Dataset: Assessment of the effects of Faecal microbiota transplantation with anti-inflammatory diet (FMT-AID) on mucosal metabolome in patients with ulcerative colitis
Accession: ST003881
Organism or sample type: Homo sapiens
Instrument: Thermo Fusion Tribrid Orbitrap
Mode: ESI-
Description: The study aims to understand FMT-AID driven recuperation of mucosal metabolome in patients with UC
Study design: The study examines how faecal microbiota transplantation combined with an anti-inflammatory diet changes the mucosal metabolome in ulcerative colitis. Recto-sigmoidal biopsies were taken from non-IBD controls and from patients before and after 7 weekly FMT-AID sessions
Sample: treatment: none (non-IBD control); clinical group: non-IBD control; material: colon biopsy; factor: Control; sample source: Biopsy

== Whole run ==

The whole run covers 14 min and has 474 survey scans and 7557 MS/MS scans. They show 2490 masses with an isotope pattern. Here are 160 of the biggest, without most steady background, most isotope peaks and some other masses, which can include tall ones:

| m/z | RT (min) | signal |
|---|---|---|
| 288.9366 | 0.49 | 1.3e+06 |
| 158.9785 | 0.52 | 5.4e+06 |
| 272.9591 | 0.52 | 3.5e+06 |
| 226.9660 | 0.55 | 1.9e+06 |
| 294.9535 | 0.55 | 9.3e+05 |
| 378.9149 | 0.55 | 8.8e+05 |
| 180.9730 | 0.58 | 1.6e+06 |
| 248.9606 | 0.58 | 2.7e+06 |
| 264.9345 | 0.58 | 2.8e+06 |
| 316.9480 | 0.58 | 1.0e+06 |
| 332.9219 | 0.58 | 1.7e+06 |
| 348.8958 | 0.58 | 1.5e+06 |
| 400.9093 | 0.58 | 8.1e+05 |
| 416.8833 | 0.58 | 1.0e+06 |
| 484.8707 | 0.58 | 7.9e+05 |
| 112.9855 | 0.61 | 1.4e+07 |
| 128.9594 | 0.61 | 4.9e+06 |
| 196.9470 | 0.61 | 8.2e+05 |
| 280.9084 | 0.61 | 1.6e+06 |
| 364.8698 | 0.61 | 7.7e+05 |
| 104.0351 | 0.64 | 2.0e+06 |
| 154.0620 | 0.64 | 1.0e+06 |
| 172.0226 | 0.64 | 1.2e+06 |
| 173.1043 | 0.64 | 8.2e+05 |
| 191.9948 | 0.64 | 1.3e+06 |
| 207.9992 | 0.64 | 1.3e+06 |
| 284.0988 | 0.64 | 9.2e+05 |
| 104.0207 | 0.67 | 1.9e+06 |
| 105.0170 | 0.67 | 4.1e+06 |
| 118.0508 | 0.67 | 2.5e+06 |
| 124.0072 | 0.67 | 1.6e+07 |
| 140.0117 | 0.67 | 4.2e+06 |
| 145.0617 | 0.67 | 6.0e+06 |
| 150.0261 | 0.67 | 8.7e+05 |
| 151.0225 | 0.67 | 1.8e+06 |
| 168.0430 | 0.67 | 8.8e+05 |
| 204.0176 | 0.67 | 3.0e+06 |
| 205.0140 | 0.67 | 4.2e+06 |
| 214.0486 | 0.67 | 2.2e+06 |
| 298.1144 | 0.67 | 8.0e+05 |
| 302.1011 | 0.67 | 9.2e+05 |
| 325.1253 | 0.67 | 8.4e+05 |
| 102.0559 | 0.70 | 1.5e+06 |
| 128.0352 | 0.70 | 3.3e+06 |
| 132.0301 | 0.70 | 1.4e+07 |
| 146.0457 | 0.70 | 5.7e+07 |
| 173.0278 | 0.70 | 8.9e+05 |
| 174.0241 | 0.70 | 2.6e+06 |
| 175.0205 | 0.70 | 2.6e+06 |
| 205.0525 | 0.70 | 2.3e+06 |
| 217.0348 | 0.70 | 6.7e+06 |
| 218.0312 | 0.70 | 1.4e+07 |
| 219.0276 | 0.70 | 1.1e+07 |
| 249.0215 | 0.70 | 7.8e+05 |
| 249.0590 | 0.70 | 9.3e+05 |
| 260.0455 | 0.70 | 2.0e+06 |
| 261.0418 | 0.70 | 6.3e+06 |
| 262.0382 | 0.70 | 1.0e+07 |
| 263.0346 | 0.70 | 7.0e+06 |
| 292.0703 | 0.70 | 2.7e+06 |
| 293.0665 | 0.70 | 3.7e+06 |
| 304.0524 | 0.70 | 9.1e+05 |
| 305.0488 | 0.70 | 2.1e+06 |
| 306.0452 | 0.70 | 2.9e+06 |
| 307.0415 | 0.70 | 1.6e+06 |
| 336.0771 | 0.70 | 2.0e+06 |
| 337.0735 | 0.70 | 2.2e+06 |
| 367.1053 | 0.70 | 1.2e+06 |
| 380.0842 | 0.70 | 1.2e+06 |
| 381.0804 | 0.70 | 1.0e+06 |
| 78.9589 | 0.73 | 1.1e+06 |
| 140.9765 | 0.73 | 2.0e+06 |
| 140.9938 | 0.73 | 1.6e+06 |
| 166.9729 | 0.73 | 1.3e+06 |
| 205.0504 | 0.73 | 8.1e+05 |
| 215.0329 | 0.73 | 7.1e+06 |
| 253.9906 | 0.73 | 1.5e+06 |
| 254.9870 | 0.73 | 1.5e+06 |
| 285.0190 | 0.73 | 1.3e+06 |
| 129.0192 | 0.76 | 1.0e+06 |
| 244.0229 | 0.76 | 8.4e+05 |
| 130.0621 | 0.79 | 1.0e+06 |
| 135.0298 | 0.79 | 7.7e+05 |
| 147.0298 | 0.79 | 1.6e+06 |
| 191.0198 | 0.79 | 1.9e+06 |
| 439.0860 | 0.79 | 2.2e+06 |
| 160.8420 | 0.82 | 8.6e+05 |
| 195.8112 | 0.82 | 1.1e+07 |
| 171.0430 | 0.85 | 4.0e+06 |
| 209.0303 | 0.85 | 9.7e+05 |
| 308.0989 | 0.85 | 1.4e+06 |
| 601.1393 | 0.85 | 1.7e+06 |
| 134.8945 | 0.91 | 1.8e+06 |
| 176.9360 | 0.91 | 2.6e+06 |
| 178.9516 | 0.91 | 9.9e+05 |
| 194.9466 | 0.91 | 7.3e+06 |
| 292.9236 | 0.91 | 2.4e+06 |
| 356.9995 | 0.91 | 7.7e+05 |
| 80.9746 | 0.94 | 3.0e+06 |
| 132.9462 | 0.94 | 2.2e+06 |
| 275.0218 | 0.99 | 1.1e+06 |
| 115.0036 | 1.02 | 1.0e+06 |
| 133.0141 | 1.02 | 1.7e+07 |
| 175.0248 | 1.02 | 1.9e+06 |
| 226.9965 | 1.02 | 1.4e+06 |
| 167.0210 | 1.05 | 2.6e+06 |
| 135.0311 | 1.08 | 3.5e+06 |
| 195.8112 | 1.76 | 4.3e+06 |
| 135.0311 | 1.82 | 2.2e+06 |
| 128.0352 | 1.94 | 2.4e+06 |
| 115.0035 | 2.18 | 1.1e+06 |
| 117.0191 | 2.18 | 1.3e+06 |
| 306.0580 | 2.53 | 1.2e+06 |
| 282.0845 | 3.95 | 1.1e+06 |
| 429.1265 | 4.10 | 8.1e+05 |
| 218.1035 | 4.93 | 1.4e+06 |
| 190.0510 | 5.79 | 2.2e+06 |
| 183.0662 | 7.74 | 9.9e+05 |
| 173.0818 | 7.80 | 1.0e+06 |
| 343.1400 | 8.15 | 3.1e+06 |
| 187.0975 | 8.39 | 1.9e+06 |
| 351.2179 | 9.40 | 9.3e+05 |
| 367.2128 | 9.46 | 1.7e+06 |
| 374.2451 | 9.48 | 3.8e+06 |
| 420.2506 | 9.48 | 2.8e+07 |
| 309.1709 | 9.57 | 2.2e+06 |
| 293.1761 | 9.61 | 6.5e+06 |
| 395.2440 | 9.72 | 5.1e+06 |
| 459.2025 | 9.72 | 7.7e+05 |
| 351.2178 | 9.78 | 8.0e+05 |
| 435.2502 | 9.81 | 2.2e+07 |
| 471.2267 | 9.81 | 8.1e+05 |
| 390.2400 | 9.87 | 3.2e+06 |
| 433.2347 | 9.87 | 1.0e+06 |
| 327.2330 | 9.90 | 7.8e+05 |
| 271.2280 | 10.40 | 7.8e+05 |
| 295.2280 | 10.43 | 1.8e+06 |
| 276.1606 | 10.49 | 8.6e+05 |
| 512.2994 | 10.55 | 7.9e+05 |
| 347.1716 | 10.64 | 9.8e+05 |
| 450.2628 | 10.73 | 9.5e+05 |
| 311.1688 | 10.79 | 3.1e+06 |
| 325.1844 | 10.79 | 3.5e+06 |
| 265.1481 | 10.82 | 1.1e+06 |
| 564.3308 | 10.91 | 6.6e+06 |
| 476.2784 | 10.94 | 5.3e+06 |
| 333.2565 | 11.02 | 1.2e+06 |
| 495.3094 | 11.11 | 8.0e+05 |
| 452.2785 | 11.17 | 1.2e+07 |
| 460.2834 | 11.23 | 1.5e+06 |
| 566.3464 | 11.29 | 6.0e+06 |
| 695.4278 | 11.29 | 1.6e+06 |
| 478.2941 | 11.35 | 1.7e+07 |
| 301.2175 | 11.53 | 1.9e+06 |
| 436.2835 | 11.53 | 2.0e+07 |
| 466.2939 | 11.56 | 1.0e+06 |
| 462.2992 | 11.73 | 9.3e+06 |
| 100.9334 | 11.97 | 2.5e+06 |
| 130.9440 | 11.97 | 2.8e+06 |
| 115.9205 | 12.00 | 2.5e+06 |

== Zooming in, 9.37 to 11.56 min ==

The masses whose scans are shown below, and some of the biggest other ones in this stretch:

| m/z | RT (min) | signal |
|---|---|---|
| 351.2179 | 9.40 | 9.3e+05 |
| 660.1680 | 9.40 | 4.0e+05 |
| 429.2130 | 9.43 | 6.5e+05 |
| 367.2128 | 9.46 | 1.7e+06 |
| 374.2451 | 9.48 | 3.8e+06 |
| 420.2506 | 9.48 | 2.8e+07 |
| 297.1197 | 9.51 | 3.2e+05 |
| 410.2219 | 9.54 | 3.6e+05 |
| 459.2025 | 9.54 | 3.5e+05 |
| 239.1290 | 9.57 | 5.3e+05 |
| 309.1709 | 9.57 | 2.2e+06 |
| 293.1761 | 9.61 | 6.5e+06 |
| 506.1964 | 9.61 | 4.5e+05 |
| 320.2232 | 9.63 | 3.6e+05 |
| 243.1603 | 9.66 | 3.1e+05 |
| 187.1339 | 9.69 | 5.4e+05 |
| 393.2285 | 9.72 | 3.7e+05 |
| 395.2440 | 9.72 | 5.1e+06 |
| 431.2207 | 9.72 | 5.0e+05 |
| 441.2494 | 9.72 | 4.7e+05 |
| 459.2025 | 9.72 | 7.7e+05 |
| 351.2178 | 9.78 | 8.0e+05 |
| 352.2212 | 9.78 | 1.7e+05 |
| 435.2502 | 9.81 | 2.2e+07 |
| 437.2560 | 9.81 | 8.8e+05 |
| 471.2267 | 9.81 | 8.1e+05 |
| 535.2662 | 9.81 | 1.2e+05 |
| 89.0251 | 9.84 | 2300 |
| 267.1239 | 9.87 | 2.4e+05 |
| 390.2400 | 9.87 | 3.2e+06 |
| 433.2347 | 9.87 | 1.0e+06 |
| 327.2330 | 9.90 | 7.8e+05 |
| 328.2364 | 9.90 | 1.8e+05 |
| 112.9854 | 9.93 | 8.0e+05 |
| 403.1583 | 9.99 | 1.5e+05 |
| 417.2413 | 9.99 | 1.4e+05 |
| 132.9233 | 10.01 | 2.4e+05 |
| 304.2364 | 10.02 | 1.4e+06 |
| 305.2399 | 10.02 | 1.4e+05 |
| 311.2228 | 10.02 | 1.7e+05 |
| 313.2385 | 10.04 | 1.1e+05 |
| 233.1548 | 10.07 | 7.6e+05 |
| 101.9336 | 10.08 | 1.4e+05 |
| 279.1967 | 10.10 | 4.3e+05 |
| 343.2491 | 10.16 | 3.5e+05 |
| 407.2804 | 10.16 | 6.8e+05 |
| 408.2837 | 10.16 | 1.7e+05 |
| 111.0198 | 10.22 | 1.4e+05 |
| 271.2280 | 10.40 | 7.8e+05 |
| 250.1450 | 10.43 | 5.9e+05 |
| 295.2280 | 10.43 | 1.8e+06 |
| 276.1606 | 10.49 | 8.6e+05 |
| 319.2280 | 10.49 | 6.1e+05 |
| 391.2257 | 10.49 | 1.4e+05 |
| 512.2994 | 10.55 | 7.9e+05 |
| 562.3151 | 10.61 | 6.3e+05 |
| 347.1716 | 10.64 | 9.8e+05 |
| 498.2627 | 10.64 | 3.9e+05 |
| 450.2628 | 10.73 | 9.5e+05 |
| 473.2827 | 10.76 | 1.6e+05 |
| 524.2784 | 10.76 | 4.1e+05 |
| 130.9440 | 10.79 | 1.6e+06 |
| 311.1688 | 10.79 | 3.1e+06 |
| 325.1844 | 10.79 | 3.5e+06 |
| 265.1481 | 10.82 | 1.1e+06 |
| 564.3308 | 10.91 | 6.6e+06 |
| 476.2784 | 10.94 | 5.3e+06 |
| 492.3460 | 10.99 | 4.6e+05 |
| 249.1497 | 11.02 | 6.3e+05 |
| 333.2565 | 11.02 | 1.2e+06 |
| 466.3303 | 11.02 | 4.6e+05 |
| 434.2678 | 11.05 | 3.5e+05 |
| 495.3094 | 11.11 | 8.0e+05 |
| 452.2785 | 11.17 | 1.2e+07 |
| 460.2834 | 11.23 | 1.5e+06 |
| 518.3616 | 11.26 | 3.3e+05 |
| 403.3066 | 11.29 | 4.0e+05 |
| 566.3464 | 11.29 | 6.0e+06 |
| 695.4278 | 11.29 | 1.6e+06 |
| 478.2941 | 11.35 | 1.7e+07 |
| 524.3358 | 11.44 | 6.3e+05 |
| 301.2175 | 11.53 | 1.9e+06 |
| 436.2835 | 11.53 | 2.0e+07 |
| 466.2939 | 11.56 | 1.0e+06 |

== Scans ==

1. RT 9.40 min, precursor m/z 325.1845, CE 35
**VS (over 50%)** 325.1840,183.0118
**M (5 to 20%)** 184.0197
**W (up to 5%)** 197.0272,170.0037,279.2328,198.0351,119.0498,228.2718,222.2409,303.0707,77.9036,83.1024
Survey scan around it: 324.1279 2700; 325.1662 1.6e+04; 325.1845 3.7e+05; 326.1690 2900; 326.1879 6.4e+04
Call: Tentatively 4-dodecan-6-ylbenzenesulfonic acid, CCCCCCC(CCCCC)c1ccc(S(=O)(=O)O)cc1 or a related isomer (C18H30O3S, [M-H]-). Likely class: Benzene and substituted derivatives.

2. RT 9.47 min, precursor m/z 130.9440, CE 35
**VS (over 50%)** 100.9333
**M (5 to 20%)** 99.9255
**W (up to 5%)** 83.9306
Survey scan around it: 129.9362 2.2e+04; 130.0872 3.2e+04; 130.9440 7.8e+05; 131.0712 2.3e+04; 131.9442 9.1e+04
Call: Reads as inorganic or metal-containing ion.

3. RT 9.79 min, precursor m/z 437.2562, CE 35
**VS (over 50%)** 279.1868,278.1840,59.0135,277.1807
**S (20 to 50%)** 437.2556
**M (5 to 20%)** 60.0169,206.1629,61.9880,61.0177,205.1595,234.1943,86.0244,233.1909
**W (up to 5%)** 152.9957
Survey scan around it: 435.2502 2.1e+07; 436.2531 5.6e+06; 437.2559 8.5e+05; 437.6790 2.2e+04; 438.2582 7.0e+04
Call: Formula: undetermined. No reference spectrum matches.

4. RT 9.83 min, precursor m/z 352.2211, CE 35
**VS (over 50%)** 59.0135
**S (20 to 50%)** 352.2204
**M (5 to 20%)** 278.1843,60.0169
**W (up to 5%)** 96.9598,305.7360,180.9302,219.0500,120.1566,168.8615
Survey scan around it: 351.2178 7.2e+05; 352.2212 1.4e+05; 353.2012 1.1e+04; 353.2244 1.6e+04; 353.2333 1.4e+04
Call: Ion formula C20H31O5-; adduct and structure open. What was isolated is the M+1 isotope of that ion.

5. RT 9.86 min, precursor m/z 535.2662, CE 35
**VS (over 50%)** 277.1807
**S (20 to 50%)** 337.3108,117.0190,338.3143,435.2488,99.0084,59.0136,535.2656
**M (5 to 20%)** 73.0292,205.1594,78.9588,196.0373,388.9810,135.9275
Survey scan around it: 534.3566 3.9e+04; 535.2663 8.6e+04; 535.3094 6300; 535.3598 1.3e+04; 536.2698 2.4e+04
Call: Formula: undetermined. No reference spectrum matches.

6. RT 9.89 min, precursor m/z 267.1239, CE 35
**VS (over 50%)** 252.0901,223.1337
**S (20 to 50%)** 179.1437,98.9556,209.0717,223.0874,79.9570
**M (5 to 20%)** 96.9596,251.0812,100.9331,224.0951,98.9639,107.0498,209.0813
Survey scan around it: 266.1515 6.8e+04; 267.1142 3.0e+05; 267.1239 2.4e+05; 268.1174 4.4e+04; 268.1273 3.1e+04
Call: Mass differences fit CO2 to 223.1337. Likely formula C14H20O5 ([M-H]-, ion C14H19O5-). The spectrum may be mixed.

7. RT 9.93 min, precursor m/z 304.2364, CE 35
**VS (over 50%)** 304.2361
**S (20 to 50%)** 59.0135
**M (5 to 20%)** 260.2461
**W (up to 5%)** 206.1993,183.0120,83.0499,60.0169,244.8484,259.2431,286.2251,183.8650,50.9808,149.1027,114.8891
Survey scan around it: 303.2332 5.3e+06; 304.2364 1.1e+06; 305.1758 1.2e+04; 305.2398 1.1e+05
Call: Mass differences fit CO2 to 260.2461. Probably FA 20:4, C20H32O2, as [M-H]-. What was isolated is the M+1 isotope of that ion.

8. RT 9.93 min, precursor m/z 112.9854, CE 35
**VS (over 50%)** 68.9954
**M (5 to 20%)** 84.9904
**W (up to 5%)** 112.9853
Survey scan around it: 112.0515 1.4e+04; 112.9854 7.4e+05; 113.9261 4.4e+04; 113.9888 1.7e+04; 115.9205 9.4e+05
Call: Mass differences fit CO2 to 68.9954. Likely Trifluoroacetic acid, O=C(O)C(F)(F)F (C2HF3O2, [M-H]-). Likely class: Carboxylic acids and derivatives.
Possible structures for C2HF3O2 [M-H]- (probability):
- Trifluoroacetic acid, O=C(O)C(F)(F)F, p=0.81
- other, p=0.19

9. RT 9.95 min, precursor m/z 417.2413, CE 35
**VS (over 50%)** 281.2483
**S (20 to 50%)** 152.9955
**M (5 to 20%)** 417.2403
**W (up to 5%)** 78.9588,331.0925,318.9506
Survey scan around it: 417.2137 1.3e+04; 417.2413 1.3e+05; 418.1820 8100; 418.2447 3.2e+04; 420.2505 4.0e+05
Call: Tentatively CPA(18:1(9Z)/0:0), CCCCCCCCC=CCCCCCCCC(=O)OCC1COP(=O)(O)O1 or a related isomer (C21H39O6P, [M-H]-).

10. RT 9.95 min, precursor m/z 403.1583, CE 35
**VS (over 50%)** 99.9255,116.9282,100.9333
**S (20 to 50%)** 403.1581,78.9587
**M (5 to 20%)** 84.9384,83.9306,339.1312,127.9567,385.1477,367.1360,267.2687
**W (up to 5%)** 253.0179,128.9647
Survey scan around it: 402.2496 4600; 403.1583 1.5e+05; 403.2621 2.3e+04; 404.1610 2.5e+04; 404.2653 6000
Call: Reads as iron adduct ion (FeC18H34NO3Cl-).

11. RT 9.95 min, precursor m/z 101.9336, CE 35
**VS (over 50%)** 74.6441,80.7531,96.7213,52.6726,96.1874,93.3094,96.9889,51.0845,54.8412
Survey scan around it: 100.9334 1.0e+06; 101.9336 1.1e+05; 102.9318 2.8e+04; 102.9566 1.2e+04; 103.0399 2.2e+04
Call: Reads as inorganic or metal-containing ion. A better scan would help confirm this.

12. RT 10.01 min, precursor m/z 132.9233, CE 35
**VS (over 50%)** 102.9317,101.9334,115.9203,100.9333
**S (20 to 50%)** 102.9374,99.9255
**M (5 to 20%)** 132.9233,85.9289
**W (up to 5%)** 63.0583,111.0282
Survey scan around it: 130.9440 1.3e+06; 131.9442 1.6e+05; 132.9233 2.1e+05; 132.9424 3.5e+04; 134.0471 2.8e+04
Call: Reads as inorganic or metal-containing ion.

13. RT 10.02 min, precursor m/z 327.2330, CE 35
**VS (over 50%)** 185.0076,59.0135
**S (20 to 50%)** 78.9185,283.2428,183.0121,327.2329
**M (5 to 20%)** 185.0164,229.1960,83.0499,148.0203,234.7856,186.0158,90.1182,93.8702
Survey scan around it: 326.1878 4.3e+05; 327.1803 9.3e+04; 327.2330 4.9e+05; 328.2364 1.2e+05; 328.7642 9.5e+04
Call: Mass differences fit CO2 to 283.2428. Ion formula C22H31O2-; adduct and structure open.

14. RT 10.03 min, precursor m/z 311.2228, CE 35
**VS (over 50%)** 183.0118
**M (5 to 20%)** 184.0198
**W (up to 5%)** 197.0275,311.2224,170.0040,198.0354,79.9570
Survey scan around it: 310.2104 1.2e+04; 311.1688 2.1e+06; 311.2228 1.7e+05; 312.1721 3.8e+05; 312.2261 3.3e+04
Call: Ion formula C18H31O4-; adduct and structure open. The spectrum may be mixed.

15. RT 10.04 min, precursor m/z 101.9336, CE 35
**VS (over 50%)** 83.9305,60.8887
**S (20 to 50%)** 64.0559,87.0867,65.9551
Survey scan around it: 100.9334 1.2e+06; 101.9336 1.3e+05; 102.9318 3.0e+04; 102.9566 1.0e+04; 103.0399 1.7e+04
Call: Reads as inorganic or metal-containing ion.

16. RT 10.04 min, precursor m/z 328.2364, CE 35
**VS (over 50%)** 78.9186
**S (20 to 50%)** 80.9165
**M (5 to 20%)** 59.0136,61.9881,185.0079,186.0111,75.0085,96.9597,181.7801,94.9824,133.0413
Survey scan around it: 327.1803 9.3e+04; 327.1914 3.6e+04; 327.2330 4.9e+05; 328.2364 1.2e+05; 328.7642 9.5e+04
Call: Ion formula C22H31O2-; adduct and structure open. What was isolated is the M+1 isotope of that ion. The spectrum may be mixed.

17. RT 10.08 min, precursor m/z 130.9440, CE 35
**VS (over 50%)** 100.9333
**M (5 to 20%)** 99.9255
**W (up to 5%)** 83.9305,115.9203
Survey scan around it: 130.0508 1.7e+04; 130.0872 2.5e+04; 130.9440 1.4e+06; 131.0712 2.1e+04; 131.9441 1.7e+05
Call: Reads as inorganic or metal-containing ion.

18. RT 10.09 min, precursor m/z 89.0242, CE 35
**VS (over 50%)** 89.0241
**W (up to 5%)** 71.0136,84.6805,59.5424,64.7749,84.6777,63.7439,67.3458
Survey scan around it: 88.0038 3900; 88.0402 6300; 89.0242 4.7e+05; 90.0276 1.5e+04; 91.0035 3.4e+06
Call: Mass differences fit H2O to 71.0136. Ion formula C3H5O3-; adduct and structure open. A better scan would help confirm this.

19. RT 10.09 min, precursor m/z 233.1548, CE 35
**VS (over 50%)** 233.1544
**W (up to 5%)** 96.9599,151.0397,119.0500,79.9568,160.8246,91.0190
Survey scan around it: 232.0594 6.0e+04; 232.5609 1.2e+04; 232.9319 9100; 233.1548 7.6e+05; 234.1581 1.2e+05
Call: Ion formula probably C15H21O2-.

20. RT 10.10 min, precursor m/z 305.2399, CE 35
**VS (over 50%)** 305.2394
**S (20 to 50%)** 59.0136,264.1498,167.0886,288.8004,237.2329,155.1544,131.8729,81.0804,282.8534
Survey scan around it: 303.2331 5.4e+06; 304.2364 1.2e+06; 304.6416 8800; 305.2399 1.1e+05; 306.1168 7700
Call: Ion formula probably C20H31O2-. What was isolated is the M+2 isotope of that ion.

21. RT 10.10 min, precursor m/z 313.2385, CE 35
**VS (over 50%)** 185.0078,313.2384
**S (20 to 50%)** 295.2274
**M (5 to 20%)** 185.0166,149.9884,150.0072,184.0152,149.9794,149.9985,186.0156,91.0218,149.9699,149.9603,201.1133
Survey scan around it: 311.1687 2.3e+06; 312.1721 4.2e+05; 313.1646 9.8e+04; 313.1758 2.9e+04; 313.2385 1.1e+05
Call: Likely formula C18H34O4 ([M-H]-, ion C18H33O4-). The spectrum may be mixed.

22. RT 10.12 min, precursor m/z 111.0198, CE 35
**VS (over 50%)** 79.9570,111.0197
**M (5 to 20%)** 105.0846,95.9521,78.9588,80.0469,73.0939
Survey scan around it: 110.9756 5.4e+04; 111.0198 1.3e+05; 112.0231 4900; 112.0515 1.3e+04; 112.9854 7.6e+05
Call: Reads as inorganic or metal-containing ion.

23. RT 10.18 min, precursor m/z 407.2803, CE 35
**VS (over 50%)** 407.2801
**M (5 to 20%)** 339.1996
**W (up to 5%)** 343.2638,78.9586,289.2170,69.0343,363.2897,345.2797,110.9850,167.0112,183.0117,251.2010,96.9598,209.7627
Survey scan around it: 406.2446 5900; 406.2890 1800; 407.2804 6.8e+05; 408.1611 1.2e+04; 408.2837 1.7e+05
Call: Mass differences fit CO2 to 363.2897, CH2O2 + H2O to 343.2638. Ion formula probably C24H39O5-. A better scan would help confirm this.

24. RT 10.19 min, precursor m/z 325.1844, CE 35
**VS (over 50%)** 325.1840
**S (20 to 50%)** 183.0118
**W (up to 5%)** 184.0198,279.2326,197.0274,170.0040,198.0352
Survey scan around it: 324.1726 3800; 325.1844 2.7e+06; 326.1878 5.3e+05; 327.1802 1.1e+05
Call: Tentatively 4-dodecan-6-ylbenzenesulfonic acid, CCCCCCC(CCCCC)c1ccc(S(=O)(=O)O)cc1 or a related isomer (C18H30O3S, [M-H]-).

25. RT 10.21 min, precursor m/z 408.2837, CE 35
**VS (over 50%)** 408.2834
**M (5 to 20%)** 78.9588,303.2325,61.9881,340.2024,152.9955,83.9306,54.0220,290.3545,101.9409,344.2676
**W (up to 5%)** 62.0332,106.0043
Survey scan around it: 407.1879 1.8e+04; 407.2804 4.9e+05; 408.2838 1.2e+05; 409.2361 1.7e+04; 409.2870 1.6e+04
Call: Mass differences fit CH2O2 + H2O to 344.2676. Ion formula C24H39O5-; adduct and structure open. What was isolated is the M+1 isotope of that ion.

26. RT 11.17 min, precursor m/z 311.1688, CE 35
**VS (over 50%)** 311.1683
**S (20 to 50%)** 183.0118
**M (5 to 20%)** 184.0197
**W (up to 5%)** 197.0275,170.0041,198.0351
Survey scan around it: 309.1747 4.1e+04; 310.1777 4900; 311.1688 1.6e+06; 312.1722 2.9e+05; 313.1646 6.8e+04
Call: Likely formula C17H28O3S ([M-H]-, ion C17H27O3S-).
Possible structures for C17H28O3S [M-H]- (probability):
- 4-undecan-3-ylbenzenesulfonic acid, CCCCCCCCC(CC)c1ccc(S(=O)(=O)O)cc1, p=0.13
- 4-undecan-6-ylbenzenesulfonic acid, CCCCCC(CCCCC)c1ccc(S(=O)(=O)O)cc1, p=0.11
- C11-LAS, CCCCCCC(CCCC)c1ccc(S(=O)(=O)O)cc1, p=0.07
- 4-undecan-2-ylbenzenesulfonic acid, CCCCCCCCCC(C)c1ccc(S(=O)(=O)O)cc1, p=0.07
- other, p=0.62

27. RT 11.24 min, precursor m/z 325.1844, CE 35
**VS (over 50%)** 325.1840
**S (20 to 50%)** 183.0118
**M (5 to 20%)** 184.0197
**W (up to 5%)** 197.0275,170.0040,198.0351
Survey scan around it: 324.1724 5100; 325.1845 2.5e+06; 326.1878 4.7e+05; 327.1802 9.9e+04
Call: Ion formula C18H29O3S-; adduct and structure open.

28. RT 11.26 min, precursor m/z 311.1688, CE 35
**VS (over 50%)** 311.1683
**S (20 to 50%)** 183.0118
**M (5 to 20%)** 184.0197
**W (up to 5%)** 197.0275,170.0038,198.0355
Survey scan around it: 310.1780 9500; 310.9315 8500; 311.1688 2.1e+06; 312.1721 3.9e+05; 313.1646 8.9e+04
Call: Likely formula C17H28O3S ([M-H]-, ion C17H27O3S-).
Possible structures for C17H28O3S [M-H]- (probability):
- 4-undecan-3-ylbenzenesulfonic acid, CCCCCCCCC(CC)c1ccc(S(=O)(=O)O)cc1, p=0.13
- 4-undecan-6-ylbenzenesulfonic acid, CCCCCC(CCCCC)c1ccc(S(=O)(=O)O)cc1, p=0.11
- C11-LAS, CCCCCCC(CCCC)c1ccc(S(=O)(=O)O)cc1, p=0.07
- 4-undecan-2-ylbenzenesulfonic acid, CCCCCCCCCC(C)c1ccc(S(=O)(=O)O)cc1, p=0.07
- other, p=0.62

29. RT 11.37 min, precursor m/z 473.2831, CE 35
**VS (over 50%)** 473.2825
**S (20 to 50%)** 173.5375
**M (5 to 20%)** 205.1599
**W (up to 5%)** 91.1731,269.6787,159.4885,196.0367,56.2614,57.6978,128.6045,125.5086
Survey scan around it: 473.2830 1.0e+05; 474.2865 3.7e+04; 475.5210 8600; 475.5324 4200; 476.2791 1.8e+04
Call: Ion formula probably C28H42O4P-. A better scan would help confirm this.

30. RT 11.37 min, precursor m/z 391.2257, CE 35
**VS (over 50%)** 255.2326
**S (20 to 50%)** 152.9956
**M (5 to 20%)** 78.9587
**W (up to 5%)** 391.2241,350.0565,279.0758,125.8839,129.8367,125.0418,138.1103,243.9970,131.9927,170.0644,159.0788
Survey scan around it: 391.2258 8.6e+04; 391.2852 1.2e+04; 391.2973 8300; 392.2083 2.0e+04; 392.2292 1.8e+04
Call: Tentatively CPA(16:0/0:0), CCCCCCCCCCCCCCCC(=O)OCC1COP(=O)(O)O1 or a related isomer (C19H37O6P, [M-H]-).

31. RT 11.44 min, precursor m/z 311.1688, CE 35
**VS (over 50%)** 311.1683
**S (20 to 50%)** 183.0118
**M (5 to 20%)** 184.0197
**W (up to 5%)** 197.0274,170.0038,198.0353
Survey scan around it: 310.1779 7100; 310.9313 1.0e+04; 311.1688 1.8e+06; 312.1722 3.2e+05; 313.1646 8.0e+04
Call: Likely formula C17H28O3S ([M-H]-, ion C17H27O3S-). Likely class: Benzene and substituted derivatives.
Possible structures for C17H28O3S [M-H]- (probability):
- 4-undecan-3-ylbenzenesulfonic acid, CCCCCCCCC(CC)c1ccc(S(=O)(=O)O)cc1, p=0.13
- 4-undecan-6-ylbenzenesulfonic acid, CCCCCC(CCCCC)c1ccc(S(=O)(=O)O)cc1, p=0.11
- C11-LAS, CCCCCCC(CCCC)c1ccc(S(=O)(=O)O)cc1, p=0.07
- 4-undecan-2-ylbenzenesulfonic acid, CCCCCCCCCC(C)c1ccc(S(=O)(=O)O)cc1, p=0.07
- other, p=0.62

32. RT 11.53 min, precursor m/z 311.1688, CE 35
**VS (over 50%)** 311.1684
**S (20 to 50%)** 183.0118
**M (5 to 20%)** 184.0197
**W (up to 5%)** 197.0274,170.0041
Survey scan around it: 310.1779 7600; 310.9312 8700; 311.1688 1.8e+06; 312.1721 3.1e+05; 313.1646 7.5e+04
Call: Likely formula C17H28O3S ([M-H]-, ion C17H27O3S-).
Possible structures for C17H28O3S [M-H]- (probability):
- 4-undecan-3-ylbenzenesulfonic acid, CCCCCCCCC(CC)c1ccc(S(=O)(=O)O)cc1, p=0.13
- 4-undecan-6-ylbenzenesulfonic acid, CCCCCC(CCCCC)c1ccc(S(=O)(=O)O)cc1, p=0.11
- C11-LAS, CCCCCCC(CCCC)c1ccc(S(=O)(=O)O)cc1, p=0.07
- 4-undecan-2-ylbenzenesulfonic acid, CCCCCCCCCC(C)c1ccc(S(=O)(=O)O)cc1, p=0.07
- other, p=0.62

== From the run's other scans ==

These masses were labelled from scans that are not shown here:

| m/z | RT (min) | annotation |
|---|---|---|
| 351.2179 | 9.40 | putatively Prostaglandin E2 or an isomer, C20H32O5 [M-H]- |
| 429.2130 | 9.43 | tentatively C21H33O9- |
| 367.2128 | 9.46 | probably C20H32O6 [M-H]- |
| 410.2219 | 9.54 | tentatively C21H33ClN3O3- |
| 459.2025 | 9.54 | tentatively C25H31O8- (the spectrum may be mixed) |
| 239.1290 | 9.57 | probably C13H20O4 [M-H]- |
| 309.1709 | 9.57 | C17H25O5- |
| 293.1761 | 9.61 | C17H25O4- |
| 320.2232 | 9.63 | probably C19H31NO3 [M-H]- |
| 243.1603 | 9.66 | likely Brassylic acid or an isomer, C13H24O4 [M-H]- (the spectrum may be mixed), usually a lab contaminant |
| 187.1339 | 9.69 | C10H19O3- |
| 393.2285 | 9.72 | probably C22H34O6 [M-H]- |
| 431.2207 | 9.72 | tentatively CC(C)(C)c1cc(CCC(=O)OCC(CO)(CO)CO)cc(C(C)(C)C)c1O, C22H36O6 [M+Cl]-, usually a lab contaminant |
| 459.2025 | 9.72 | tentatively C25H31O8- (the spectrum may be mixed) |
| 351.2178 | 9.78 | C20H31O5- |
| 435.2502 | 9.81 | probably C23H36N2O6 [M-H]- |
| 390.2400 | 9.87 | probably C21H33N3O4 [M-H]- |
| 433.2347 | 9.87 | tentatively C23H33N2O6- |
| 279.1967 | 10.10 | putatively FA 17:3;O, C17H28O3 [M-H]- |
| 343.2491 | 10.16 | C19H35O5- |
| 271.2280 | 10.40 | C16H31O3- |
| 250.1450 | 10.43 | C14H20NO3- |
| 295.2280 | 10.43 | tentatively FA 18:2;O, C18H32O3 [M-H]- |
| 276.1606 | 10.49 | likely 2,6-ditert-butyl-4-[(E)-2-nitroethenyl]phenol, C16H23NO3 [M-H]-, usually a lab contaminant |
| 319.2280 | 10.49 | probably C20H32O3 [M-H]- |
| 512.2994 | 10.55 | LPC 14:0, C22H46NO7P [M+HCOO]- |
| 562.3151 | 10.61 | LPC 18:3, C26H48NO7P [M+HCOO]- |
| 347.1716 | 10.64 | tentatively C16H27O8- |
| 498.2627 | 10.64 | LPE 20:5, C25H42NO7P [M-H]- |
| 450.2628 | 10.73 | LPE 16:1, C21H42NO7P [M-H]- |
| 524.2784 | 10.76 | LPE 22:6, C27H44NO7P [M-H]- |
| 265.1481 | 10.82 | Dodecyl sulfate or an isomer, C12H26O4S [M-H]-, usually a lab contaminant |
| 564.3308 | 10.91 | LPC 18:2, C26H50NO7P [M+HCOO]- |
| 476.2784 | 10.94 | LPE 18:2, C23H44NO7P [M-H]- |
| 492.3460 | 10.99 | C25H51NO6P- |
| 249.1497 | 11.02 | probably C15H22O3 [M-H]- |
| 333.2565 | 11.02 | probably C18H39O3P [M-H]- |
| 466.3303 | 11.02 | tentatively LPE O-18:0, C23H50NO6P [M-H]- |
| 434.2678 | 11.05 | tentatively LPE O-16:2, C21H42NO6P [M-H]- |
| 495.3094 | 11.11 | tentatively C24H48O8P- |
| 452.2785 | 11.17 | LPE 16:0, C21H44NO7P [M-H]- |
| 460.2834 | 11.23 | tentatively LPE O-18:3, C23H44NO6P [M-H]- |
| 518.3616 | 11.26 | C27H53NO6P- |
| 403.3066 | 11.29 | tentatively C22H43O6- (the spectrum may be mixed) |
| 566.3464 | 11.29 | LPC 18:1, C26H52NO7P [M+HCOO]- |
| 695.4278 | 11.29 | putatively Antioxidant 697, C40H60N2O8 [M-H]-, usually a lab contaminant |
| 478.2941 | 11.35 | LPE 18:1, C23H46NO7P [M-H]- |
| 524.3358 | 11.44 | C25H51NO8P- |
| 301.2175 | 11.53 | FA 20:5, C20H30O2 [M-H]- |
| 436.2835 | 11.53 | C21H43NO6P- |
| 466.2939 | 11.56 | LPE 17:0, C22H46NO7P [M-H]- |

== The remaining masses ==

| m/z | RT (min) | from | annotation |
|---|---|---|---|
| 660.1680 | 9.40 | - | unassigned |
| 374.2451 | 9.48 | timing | probably [M-H]- of the molecule that gives 410.2219 (tentatively C21H33N3O3) |
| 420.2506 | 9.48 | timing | probably [M+HCOO]- of the molecule that gives 410.2219 (tentatively C21H33N3O3) |
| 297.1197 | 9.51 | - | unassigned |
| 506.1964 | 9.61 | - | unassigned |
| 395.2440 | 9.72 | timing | probably [M-H]- of the molecule that gives 431.2207 (C22H36O6), usually a lab contaminant |
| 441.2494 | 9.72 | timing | probably [M+HCOO]- of the molecule that gives 431.2207 (C22H36O6), usually a lab contaminant |
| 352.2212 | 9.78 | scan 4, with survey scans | probably an isotope peak of 351.2178 |
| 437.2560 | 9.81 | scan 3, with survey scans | probably an isotope peak of 435.2502 |
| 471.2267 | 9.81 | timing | probably [M+Cl]- of the molecule that gives 435.2502 (C23H36N2O6) |
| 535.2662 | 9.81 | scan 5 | unassigned |
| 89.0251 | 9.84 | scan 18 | probably C3H5O3- |
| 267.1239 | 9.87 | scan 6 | probably C14H20O5 [M-H]- (the spectrum may be mixed) |
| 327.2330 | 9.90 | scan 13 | probably C22H31O2- |
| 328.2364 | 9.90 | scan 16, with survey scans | probably an isotope peak of 327.2330 |
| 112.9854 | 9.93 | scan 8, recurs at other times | likely Trifluoroacetic acid, C2HF3O2 [M-H]-, usually a lab contaminant (perhaps background, or a peak's tail) |
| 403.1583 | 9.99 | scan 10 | probably an iron adduct ion |
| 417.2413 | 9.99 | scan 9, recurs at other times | tentatively CPA(18:1(9Z)/0:0) or an isomer, C21H39O6P [M-H]- (perhaps background, or a peak's tail) |
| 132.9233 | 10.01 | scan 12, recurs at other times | probably an inorganic or metal-containing ion (perhaps background, or a peak's tail) |
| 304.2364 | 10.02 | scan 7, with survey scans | probably an isotope peak of 303.2331 |
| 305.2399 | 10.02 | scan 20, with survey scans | probably an isotope peak of 303.2331 |
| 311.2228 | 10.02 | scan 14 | probably C18H31O4- (the spectrum may be mixed) |
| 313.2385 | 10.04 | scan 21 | probably C18H34O4 [M-H]- (the spectrum may be mixed) |
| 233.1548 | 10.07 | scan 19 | tentatively C15H21O2- |
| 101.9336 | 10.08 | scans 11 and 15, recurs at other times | probably an inorganic or metal-containing ion (perhaps background, or a peak's tail) |
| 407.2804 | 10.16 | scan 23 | tentatively C24H39O5- |
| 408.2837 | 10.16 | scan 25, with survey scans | probably an isotope peak of 407.2804 |
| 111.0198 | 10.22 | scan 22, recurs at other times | probably an inorganic or metal-containing ion (perhaps background, or a peak's tail) |
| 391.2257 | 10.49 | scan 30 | tentatively CPA(16:0/0:0) or an isomer, C19H37O6P [M-H]- |
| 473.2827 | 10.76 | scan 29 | tentatively C28H42O4P- |
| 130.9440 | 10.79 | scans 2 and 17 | probably an inorganic or metal-containing ion |
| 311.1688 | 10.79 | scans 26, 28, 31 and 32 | probably C17H28O3S [M-H]- |
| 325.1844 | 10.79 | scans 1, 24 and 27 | tentatively 4-dodecan-6-ylbenzenesulfonic acid or an isomer, C18H30O3S [M-H]-, usually a lab contaminant |

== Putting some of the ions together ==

- At 9.54 min, 3 masses probably come from one molecule, C21H33N3O3: 410.2219 [M+Cl]-, 374.2451 [M-H]- and 420.2506 [M+HCOO]-.
- At 9.72 min, 3 masses probably come from one molecule, tentatively CC(C)(C)c1cc(CCC(=O)OCC(CO)(CO)CO)cc(C(C)(C)C)c1O (C22H36O6), usually a lab contaminant: 431.2207 [M+Cl]-, 395.2440 [M-H]- and 441.2494 [M+HCOO]-.
- At 9.81 min, 2 masses probably come from one molecule, C23H36N2O6: 435.2502 [M-H]- and 471.2267 [M+Cl]-.